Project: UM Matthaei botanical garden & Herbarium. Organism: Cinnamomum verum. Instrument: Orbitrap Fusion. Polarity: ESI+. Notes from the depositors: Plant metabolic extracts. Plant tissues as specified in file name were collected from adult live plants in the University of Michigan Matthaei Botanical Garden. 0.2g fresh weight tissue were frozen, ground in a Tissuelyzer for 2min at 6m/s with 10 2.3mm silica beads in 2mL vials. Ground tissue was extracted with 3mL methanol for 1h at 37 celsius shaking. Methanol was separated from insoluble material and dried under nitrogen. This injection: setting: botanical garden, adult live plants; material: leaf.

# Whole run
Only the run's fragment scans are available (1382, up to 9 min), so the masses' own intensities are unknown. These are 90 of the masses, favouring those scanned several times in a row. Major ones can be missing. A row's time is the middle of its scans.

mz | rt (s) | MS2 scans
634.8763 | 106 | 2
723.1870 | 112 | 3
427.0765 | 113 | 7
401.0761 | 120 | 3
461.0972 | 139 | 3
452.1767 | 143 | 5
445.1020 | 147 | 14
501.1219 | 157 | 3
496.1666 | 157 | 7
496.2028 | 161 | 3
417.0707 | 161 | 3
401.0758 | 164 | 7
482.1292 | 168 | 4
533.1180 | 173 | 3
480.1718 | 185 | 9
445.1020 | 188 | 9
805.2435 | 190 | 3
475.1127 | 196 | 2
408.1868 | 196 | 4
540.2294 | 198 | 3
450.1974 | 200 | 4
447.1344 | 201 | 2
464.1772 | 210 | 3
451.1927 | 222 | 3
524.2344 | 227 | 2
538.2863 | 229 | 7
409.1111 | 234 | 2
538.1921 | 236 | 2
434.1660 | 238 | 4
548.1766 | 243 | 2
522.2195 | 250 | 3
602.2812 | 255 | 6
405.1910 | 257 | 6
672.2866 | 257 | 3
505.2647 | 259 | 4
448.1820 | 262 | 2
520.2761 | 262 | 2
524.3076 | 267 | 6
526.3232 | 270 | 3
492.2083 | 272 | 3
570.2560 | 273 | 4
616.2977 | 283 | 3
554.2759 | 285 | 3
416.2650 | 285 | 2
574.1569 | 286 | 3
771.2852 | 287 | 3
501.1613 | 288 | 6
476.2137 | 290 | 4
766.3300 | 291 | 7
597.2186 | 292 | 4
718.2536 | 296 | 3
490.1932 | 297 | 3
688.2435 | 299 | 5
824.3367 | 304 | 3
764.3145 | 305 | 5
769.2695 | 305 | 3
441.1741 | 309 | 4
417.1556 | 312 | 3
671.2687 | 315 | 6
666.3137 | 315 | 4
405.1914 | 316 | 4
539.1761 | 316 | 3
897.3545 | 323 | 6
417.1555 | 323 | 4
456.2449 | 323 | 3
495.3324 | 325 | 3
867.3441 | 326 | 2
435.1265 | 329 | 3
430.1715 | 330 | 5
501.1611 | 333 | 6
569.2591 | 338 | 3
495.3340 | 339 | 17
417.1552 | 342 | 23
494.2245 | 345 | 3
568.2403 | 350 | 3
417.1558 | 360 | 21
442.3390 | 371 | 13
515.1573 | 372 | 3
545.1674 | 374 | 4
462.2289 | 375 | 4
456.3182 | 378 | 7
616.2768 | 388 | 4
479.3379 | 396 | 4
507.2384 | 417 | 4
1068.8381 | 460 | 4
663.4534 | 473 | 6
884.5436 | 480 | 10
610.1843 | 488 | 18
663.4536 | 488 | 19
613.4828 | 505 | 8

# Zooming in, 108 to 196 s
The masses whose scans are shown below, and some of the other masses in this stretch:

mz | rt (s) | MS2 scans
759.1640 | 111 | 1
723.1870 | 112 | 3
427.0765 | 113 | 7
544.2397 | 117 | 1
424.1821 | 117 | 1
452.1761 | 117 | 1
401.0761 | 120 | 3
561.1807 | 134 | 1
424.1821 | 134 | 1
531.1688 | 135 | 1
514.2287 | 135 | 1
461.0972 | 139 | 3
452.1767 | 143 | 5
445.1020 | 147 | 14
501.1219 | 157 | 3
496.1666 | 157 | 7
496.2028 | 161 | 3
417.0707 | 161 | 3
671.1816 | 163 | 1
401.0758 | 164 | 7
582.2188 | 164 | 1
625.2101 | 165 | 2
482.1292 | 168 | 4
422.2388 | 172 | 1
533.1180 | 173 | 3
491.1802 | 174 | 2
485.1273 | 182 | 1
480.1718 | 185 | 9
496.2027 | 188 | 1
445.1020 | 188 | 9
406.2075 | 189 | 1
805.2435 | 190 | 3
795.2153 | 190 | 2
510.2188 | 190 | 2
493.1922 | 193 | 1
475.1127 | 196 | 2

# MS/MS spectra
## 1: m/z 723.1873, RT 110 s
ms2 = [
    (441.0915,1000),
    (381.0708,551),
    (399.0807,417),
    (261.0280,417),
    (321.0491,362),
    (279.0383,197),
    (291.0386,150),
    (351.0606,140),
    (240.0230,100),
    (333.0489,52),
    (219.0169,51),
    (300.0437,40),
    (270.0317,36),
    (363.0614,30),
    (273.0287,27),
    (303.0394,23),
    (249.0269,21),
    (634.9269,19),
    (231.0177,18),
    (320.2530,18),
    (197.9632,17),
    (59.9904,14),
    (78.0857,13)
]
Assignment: Ion C23H39N4O20S+; neutral C23H38N4O20S, RDBE 7; structure open.
Fragment ions: 219.0169 C4H11O8S+

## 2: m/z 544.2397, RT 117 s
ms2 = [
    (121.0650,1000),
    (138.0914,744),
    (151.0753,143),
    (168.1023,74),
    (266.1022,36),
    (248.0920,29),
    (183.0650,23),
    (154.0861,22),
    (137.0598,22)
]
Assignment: Ion formula probably C25H38NO12+. Confidence 0.53.
Fragment ions: 168.1023 C9H14NO2+; 151.0753 C9H11O2+; 121.0650 C8H9O+

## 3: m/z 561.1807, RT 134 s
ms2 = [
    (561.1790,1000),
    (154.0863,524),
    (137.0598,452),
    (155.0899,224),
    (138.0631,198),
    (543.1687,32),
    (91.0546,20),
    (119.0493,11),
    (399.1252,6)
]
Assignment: Formula candidates: C23H30N4NaO11+ 0.12; C29H29N4O6S+ 0.11.

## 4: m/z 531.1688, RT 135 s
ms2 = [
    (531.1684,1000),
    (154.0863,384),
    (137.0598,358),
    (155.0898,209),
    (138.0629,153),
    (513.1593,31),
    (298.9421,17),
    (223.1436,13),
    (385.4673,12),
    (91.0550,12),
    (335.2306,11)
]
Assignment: Ion formula probably C21H32NaO14+. This ion alone may not settle the call.

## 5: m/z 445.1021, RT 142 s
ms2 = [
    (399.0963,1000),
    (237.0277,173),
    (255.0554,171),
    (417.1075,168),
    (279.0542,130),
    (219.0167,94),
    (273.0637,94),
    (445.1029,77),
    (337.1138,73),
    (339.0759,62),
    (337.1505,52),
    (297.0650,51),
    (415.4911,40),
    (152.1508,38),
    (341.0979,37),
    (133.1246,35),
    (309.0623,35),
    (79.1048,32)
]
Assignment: Formula candidates: C16H21N4O9S+ 0.67. If right, neutral C16H20N4O9S, [M+H]+. Under C16H21N4O9S+: peaks explained: 417.1075 C15H21N4O8S+, 399.0963 C15H19N4O7S+, 337.1505 C15H21N4O5+, 337.1138 C14H17N4O6+, 273.0637 C8H17O8S+, 255.0554 C9H11N4O3S+, 219.0167 C4H11O8S+. Mass differences fit CO to 417.1075, CH2O2 to 399.0963.

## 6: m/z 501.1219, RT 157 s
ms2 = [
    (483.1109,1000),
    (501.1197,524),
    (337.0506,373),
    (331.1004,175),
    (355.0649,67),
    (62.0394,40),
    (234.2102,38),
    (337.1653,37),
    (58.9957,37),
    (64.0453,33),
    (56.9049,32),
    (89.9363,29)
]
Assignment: Likely formula C19H26O14 ([M+Na]+, ion C19H26NaO14+). This ion alone may not settle the call. Confidence 0.93.
Fragment ions: 501.1197 C19H26NaO14+ precursor; 483.1109 C19H24NaO13+; 355.0649 C13H16NaO10+; 331.1004 C12H20NaO9+

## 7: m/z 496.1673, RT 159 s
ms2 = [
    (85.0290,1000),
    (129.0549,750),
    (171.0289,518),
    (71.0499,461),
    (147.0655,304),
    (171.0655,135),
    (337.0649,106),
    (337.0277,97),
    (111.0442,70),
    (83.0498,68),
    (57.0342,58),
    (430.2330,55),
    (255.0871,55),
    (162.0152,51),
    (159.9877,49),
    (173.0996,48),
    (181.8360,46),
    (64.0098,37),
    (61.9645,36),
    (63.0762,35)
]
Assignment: Comes out with scan 6, and together they fit one molecule, C19H26O14, as [M+Na]+ there and [M+NH4]+ here. So this ion is probably C19H30NO14+.
Fragment ions: 337.0649 C11H15NO11+•; 255.0871 C12H15O6+; 171.0655 C8H11O4+; 171.0289 C7H7O5+; 159.9877 C4H2NO6+; 147.0655 C6H11O4+; 129.0549 C6H9O3+; 111.0442 C6H7O2+; 85.0290 C4H5O2+; 83.0498 C5H7O+; 71.0499 C4H7O+; 57.0342 C3H5O+
Possible structures for C19H26O14 [M+NH4]+ (probability): 0.09 CC1OC(OCC2OC(OC(=O)c3cc(O)c(O)c(O)c3)C(O)C(O)C2O)C(O)C(O)C1O; 0.05 CC1OC(OC2C(Oc3cc(O)c(C(=O)O)c(O)c3)OC(CO)C(O)C2O)C(O)C(O)C1O; 0.86 not listed

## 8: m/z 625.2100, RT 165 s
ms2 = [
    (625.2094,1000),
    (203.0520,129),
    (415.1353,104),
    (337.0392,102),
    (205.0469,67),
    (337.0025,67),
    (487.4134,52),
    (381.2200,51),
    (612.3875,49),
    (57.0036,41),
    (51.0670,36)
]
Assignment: Ion formula probably C27H38NaO15+. Confidence 0.69.
Fragment ions: 625.2094 C27H38NaO15+ precursor; 415.1353 C20H24NaO8+; 205.0469 C9H10NaO4+; 203.0520 C6H12NaO6+

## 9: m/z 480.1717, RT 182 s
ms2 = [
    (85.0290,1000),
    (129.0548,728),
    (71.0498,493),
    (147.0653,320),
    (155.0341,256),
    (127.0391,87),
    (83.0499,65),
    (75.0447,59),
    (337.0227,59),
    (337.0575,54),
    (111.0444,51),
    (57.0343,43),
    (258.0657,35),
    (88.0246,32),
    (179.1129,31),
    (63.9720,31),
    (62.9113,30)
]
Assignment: Likely formula C19H26O13 ([M+NH4]+, ion C19H30NO13+). Confidence 0.99. Class: Organooxygen compounds.
Fragment ions: 155.0341 C7H7O4+; 147.0653 C6H11O4+; 129.0548 C6H9O3+; 127.0391 C6H7O3+; 111.0444 C6H7O2+; 85.0290 C4H5O2+; 83.0499 C5H7O+; 75.0447 C3H7O2+; 71.0498 C4H7O+; 57.0343 C3H5O+

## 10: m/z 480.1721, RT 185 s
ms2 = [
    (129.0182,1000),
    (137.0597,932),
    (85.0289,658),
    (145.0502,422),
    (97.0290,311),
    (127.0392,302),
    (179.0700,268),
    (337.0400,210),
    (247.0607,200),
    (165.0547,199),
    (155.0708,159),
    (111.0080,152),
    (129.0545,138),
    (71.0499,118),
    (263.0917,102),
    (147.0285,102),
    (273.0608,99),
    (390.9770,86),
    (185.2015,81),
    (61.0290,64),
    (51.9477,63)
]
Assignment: Likely formula C19H26O13 ([M+NH4]+, ion C19H30NO13+). Confidence 0.98. Class: Organooxygen compounds.
Fragment ions: 337.0400 C11H13O12+; 273.0608 C11H13O8+; 263.0917 C14H15O5+; 247.0607 C13H11O5+; 179.0700 C10H11O3+; 165.0547 C9H9O3+; 155.0708 C8H11O3+; 147.0285 C5H7O5+; 145.0502 C6H9O4+; 137.0597 C8H9O2+; 129.0545 C6H9O3+; 129.0182 C5H5O4+; 127.0392 C6H7O3+; 111.0080 C5H3O3+; 97.0290 C5H5O2+; 85.0289 C4H5O2+; 71.0499 C4H7O+; 61.0290 C2H5O2+

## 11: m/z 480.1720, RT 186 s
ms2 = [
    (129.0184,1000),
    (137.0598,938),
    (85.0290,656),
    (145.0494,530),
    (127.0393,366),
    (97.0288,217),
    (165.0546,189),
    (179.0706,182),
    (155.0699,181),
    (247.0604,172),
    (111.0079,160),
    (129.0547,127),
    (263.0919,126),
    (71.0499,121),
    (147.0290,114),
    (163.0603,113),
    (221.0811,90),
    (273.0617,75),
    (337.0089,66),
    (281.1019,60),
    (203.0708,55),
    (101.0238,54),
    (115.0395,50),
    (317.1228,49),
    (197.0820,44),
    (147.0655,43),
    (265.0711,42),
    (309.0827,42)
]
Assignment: Likely formula C19H26O13 ([M+NH4]+, ion C19H30NO13+). Confidence 0.99. Class: Organooxygen compounds.
Fragment ions: 317.1228 C14H21O8+; 309.0827 C11H17O10+; 281.1019 C14H17O6+; 273.0617 C11H13O8+; 263.0919 C14H15O5+; 247.0604 C13H11O5+; 221.0811 C12H13O4+; 203.0708 C12H11O3+; 197.0820 C10H13O4+; 179.0706 C10H11O3+; 165.0546 C9H9O3+; 163.0603 C6H11O5+; 155.0699 C8H11O3+; 147.0655 C6H11O4+; 147.0290 C5H7O5+; 145.0494 C6H9O4+; 137.0598 C8H9O2+; 129.0547 C6H9O3+; 129.0184 C5H5O4+; 127.0393 C6H7O3+; 115.0395 C5H7O3+; 111.0079 C5H3O3+; 101.0238 C4H5O3+; 97.0288 C5H5O2+; 85.0290 C4H5O2+; 71.0499 C4H7O+

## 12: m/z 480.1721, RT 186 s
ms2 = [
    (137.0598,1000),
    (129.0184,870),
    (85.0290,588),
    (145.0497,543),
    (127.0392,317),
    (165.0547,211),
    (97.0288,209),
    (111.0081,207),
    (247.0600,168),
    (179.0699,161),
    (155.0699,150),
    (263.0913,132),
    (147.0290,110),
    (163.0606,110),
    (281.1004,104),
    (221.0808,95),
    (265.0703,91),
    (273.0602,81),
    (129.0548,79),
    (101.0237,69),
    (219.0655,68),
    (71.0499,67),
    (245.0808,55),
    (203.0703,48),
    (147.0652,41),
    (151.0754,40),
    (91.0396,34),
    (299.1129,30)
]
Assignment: Likely formula C19H26O13 ([M+NH4]+, ion C19H30NO13+). Confidence 0.99. Class: Organooxygen compounds.
Fragment ions: 273.0602 C11H13O8+; 263.0913 C14H15O5+; 247.0600 C13H11O5+; 245.0808 C14H13O4+; 221.0808 C12H13O4+; 219.0655 C12H11O4+; 203.0703 C12H11O3+; 179.0699 C10H11O3+; 165.0547 C9H9O3+; 163.0606 C6H11O5+; 155.0699 C8H11O3+; 151.0754 C9H11O2+; 147.0652 C6H11O4+; 147.0290 C5H7O5+; 145.0497 C6H9O4+; 137.0598 C8H9O2+; 129.0548 C6H9O3+; 129.0184 C5H5O4+; 127.0392 C6H7O3+; 111.0081 C5H3O3+; 101.0237 C4H5O3+; 97.0288 C5H5O2+; 85.0290 C4H5O2+; 71.0499 C4H7O+

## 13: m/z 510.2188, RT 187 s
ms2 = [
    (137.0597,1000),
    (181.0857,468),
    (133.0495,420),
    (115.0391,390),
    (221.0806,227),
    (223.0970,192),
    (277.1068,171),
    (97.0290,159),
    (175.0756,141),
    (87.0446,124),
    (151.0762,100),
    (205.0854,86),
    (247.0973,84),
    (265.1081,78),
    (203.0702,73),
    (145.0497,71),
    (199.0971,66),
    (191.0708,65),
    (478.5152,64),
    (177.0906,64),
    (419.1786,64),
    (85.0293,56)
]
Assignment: Likely formula C21H32O13 ([M+NH4]+, ion C21H36NO13+). Confidence 0.99.
Fragment ions: 277.1068 C15H17O5+; 265.1081 C14H17O5+; 247.0973 C14H15O4+; 223.0970 C12H15O4+; 221.0806 C12H13O4+; 205.0854 C12H13O3+; 203.0702 C12H11O3+; 199.0971 C10H15O4+; 191.0708 C11H11O3+; 181.0857 C10H13O3+; 177.0906 C11H13O2+; 175.0756 C11H11O2+; 151.0762 C9H11O2+; 145.0497 C6H9O4+; 137.0597 C8H9O2+; 133.0495 C5H9O4+; 115.0391 C5H7O3+; 97.0290 C5H5O2+; 87.0446 C4H7O2+; 85.0293 C4H5O2+

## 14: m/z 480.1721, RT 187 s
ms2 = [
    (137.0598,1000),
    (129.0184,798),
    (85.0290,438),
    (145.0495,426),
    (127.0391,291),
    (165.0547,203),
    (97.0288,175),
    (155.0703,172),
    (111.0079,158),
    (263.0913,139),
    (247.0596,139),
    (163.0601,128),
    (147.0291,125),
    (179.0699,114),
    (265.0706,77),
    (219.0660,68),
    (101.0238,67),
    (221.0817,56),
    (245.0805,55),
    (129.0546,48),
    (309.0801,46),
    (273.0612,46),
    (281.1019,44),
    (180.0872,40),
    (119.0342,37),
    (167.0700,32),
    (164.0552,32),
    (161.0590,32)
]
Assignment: Likely formula C19H26O13 ([M+NH4]+, ion C19H30NO13+). Confidence 0.99. Class: Organooxygen compounds.
Fragment ions: 281.1019 C14H17O6+; 273.0612 C11H13O8+; 263.0913 C14H15O5+; 247.0596 C13H11O5+; 245.0805 C14H13O4+; 221.0817 C12H13O4+; 219.0660 C12H11O4+; 179.0699 C10H11O3+; 165.0547 C9H9O3+; 163.0601 C6H11O5+; 155.0703 C8H11O3+; 147.0291 C5H7O5+; 145.0495 C6H9O4+; 137.0598 C8H9O2+; 129.0546 C6H9O3+; 129.0184 C5H5O4+; 127.0391 C6H7O3+; 111.0079 C5H3O3+; 101.0238 C4H5O3+; 97.0288 C5H5O2+; 85.0290 C4H5O2+

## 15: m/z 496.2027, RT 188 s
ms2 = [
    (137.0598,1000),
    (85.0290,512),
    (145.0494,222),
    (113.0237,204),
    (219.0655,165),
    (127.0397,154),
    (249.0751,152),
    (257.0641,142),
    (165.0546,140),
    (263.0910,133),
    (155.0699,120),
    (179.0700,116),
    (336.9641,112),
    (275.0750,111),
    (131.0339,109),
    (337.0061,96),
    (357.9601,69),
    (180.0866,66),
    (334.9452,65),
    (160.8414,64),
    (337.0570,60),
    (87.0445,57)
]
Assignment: Likely formula C20H30O13 ([M+NH4]+, ion C20H34NO13+). Confidence 0.97.
Fragment ions: 275.0750 C11H15O8+; 263.0910 C14H15O5+; 249.0751 C13H13O5+; 219.0655 C12H11O4+; 180.0866 C6H14NO5+; 179.0700 C10H11O3+; 165.0546 C9H9O3+; 155.0699 C8H11O3+; 145.0494 C6H9O4+; 137.0598 C8H9O2+; 131.0339 C5H7O4+; 127.0397 C6H7O3+; 113.0237 C5H5O3+; 87.0445 C4H7O2+; 85.0290 C4H5O2+

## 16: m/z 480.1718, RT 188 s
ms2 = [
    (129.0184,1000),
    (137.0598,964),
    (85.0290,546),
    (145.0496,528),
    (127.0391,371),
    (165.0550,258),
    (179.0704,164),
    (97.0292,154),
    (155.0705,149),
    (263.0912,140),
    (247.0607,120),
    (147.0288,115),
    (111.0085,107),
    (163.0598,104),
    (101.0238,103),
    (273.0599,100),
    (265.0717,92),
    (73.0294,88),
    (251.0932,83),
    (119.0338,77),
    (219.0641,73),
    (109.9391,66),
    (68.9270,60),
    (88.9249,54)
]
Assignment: Likely formula C19H26O13 ([M+NH4]+, ion C19H30NO13+). Confidence 0.99. Class: Organooxygen compounds.
Fragment ions: 273.0599 C11H13O8+; 263.0912 C14H15O5+; 247.0607 C13H11O5+; 179.0704 C10H11O3+; 165.0550 C9H9O3+; 163.0598 C6H11O5+; 155.0705 C8H11O3+; 147.0288 C5H7O5+; 145.0496 C6H9O4+; 137.0598 C8H9O2+; 129.0184 C5H5O4+; 127.0391 C6H7O3+; 119.0338 C4H7O4+; 111.0085 C5H3O3+; 101.0238 C4H5O3+; 97.0292 C5H5O2+; 85.0290 C4H5O2+; 73.0294 C3H5O2+

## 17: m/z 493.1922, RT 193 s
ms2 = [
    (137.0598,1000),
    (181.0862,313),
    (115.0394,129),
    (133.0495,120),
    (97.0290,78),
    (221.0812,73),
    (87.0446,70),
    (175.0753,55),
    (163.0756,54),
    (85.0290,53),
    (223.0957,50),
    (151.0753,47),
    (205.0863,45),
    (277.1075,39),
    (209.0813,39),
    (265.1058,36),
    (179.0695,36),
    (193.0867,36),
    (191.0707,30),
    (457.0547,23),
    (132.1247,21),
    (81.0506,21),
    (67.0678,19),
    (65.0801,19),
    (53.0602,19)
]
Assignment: Comes out with scan 13, and the two masses fit one molecule, C21H32O13, as [M+NH4]+ there and [M+H]+ here. The ion is then C21H33O13+.
Fragment ions: 223.0957 C12H15O4+; 221.0812 C12H13O4+; 205.0863 C12H13O3+; 181.0862 C10H13O3+; 175.0753 C11H11O2+; 163.0756 C10H11O2+; 151.0753 C9H11O2+; 137.0598 C8H9O2+; 133.0495 C5H9O4+; 115.0394 C5H7O3+; 97.0290 C5H5O2+; 87.0446 C4H7O2+; 85.0290 C4H5O2+

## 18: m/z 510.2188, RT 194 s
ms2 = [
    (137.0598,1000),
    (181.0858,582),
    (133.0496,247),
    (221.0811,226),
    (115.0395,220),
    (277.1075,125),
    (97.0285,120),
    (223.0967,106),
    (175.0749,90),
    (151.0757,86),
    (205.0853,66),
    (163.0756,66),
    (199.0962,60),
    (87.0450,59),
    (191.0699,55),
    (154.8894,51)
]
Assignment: Likely formula C21H32O13 ([M+NH4]+, ion C21H36NO13+). Confidence 1.00.
Fragment ions: 277.1075 C15H17O5+; 223.0967 C12H15O4+; 221.0811 C12H13O4+; 205.0853 C12H13O3+; 199.0962 C10H15O4+; 191.0699 C11H11O3+; 181.0858 C10H13O3+; 175.0749 C11H11O2+; 163.0756 C10H11O2+; 151.0757 C9H11O2+; 137.0598 C8H9O2+; 133.0496 C5H9O4+; 115.0395 C5H7O3+; 97.0285 C5H5O2+; 87.0450 C4H7O2+

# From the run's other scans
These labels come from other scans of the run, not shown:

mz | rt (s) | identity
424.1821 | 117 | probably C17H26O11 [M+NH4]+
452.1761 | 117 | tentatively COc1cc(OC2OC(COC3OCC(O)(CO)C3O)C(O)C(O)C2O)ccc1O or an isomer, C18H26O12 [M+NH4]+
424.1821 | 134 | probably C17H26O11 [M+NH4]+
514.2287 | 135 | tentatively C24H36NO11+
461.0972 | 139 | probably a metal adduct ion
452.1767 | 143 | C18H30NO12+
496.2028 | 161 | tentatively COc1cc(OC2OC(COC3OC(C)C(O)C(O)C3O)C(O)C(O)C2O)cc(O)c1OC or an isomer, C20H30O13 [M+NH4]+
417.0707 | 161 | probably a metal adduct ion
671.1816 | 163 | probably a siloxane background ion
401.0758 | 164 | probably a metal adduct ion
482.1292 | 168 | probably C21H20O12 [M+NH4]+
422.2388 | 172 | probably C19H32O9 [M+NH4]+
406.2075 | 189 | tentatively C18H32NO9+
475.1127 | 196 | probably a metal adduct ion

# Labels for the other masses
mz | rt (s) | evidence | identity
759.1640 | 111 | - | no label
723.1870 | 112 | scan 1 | C23H39N4O20S+
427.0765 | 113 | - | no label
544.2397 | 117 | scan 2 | tentatively C25H38NO12+
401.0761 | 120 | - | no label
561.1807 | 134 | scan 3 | no label
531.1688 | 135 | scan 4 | tentatively C21H32NaO14+
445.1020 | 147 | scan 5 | no label
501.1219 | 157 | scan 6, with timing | probably [M+Na]+ of the molecule that gives 496.1666 (C19H26O14)
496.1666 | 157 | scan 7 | probably C19H26O14 [M+NH4]+
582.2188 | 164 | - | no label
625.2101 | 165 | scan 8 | tentatively C27H38NaO15+
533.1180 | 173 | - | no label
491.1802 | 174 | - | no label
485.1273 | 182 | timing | probably [M+Na]+ of the molecule that gives 480.1718 (C19H26O13)
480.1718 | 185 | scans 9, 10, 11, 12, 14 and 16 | probably C19H26O13 [M+NH4]+
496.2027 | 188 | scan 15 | probably C20H30O13 [M+NH4]+
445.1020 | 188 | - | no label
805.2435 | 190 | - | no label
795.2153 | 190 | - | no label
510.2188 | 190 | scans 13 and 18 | probably C21H32O13 [M+NH4]+
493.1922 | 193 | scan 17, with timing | probably [M+H]+ of the molecule that gives 510.2188 (C21H32O13)

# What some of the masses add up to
- At 157 s, 2 masses probably come from one molecule, C19H26O14: 496.1666 [M+NH4]+ and 501.1219 [M+Na]+.
- At 185 s, 2 masses probably come from one molecule, C19H26O13: 480.1718 [M+NH4]+ and 485.1273 [M+Na]+.
- At 190 s, 2 masses probably come from one molecule, C21H32O13: 510.2188 [M+NH4]+ and 493.1922 [M+H]+.